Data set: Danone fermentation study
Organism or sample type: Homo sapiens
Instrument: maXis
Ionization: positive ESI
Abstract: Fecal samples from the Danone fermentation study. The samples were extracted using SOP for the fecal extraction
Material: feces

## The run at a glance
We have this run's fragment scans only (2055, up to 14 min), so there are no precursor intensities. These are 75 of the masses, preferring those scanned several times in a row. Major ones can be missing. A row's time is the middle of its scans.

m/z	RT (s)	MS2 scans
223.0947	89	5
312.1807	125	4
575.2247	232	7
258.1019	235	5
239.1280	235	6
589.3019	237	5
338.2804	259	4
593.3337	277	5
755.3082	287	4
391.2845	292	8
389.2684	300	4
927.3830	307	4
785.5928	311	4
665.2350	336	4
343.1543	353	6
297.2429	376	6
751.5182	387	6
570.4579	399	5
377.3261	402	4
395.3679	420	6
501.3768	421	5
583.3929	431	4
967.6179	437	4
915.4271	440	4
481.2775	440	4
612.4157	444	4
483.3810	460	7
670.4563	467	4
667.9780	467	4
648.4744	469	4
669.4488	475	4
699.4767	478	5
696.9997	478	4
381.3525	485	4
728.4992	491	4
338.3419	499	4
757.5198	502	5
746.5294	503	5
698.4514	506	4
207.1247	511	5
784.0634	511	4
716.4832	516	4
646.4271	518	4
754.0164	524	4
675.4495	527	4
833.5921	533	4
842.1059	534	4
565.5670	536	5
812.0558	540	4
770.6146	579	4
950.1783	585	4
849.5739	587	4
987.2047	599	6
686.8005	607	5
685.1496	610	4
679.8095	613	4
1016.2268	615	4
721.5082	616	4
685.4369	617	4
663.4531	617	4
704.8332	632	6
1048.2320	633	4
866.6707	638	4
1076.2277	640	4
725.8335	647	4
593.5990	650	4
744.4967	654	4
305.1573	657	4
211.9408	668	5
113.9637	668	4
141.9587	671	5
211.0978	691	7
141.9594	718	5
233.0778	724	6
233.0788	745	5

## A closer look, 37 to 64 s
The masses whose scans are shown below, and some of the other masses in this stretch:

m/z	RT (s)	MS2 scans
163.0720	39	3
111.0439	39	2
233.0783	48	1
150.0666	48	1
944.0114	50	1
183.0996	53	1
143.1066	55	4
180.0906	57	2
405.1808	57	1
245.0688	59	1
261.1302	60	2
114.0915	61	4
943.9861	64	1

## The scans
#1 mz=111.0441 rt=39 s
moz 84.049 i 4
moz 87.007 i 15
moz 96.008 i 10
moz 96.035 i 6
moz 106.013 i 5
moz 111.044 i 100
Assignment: Best ion formula, uncertain: C6H7O2+. A better scan would help confirm this.

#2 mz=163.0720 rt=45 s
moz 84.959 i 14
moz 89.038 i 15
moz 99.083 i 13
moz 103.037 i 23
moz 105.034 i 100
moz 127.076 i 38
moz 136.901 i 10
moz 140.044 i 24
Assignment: By mass alone: 127.076 C7H11O2+, 89.038 C7H5+. No formula scored well. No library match.

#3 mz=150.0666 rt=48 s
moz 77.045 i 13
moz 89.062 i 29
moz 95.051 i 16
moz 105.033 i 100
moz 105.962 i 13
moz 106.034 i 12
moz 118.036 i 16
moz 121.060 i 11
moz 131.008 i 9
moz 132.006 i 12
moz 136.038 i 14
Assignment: Best ion formula, uncertain: C7H8N3O+. A better scan would help confirm this.

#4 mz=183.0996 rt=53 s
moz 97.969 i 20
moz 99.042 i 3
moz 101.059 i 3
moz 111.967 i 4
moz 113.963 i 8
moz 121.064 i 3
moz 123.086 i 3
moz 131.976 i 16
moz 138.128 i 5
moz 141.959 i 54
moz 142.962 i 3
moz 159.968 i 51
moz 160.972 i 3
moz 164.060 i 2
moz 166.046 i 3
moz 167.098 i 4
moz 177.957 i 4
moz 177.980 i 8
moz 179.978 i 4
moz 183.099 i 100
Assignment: Likely inorganic or metal-containing ion. (p = 0.80)

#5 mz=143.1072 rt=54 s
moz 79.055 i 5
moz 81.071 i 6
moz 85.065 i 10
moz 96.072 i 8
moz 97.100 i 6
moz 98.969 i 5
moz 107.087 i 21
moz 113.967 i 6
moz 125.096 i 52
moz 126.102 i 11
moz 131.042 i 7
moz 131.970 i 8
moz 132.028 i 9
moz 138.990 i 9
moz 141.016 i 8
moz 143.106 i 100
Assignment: Composition C8H15O2+; not identified further. A better scan would help confirm this.

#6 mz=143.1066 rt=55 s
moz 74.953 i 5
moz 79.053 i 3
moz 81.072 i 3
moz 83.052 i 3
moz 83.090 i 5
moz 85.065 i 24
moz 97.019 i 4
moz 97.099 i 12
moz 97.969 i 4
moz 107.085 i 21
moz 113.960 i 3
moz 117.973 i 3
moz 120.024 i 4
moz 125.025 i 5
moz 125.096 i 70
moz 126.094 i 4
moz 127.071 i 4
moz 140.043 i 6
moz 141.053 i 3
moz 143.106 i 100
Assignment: Composition C8H15O2+; not identified further. A better scan would help confirm this. (p = 0.98).
Peak assignments: m/z 79.053 C6H7+ | m/z 85.065 C5H9O+ | m/z 107.085 C8H11+ | m/z 125.096 C8H13O+ | m/z 143.106 C8H15O2+ (precursor)

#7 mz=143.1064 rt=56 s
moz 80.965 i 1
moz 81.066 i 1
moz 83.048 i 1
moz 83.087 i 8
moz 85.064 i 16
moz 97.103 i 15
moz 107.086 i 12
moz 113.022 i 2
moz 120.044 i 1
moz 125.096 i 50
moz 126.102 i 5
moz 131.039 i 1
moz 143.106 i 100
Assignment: Likely formula C8H14O2 ([M+H]+, ion C8H15O2+). A better scan would help confirm this. (p = 0.74).
Peak assignments: m/z 85.064 C5H9O+ | m/z 107.086 C8H11+ | m/z 125.096 C8H13O+ | m/z 143.106 C8H15O2+ (precursor)

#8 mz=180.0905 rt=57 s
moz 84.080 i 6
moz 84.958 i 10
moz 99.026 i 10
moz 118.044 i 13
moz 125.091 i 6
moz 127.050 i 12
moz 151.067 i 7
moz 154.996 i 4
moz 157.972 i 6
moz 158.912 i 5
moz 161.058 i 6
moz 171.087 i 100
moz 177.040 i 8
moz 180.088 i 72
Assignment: By mass alone: 127.050 C5H7N2O2+, 84.080 C5H10N+. No formula scored well. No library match.

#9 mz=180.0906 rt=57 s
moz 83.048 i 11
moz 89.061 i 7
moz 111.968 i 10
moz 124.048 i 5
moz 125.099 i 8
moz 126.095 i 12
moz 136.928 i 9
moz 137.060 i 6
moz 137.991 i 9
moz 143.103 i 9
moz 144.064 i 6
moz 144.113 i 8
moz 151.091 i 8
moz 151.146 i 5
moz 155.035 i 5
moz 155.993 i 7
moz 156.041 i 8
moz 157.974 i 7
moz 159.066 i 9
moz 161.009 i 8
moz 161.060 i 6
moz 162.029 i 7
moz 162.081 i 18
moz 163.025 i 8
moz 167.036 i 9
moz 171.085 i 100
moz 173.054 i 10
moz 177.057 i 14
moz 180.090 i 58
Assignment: Losses from the precursor: H2O to 162.081. By mass alone: 144.113 C6H14N3O+. No formula scored well. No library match.

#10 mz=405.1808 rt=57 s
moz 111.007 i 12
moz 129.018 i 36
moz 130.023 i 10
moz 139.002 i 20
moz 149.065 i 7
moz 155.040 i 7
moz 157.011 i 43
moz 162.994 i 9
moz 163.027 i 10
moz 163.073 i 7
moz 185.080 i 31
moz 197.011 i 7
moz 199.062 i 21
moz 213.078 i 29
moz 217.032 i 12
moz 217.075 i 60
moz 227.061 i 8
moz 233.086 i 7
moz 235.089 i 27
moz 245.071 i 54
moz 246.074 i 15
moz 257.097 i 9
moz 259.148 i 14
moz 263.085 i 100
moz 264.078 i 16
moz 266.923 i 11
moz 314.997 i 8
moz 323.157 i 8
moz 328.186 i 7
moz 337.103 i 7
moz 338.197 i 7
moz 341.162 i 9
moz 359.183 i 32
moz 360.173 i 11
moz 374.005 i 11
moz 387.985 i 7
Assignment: Best ion formula, uncertain: C24H25N2O4+. A better scan would help confirm this. (p = 0.77).
Peak assignments: m/z 111.007 C5H3O3+ | m/z 129.018 C5H5O4+ | m/z 213.078 C13H11NO2+• | m/z 217.075 C12H11NO3+• | m/z 245.071 C16H9N2O+ | m/z 257.097 C19H13O+ | m/z 259.148 C20H19+ | m/z 263.085 C21H11+ | m/z 264.078 C17H12O3+•

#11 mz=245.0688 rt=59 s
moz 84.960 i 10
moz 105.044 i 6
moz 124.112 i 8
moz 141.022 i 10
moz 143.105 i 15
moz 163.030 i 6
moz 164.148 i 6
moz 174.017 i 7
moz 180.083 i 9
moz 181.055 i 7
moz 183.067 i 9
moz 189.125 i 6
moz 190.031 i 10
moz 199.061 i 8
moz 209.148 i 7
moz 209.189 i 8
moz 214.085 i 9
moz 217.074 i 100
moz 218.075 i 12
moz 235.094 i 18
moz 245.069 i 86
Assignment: Likely metal adduct ion. A better scan would help confirm this. (p = 0.81)

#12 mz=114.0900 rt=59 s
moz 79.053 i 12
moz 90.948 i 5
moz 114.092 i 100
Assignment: Best ion formula, uncertain: C6H12NO+.

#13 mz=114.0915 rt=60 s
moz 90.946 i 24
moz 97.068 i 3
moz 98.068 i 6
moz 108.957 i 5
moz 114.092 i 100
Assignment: Composition C6H12NO+; not identified further.

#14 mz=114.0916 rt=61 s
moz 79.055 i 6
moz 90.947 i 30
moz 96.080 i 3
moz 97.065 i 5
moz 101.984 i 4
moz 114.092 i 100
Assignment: Likely formula C6H11NO ([M+H]+, ion C6H12NO+).

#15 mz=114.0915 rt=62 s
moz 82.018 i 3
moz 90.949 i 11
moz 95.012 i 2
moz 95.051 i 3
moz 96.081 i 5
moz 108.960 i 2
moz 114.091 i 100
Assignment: Likely formula C6H11NO ([M+H]+, ion C6H12NO+).

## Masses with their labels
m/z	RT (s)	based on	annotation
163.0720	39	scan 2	not assigned
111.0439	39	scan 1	tentatively C6H7O2+
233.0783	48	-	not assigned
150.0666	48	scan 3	tentatively C7H8N3O+
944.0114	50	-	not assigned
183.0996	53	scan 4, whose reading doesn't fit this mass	not assigned
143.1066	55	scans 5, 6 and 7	probably C8H14O2 [M+H]+
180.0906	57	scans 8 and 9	not assigned
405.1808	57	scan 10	tentatively C24H25N2O4+
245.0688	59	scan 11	probably a metal adduct ion
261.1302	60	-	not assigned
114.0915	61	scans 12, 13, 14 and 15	probably C6H11NO [M+H]+
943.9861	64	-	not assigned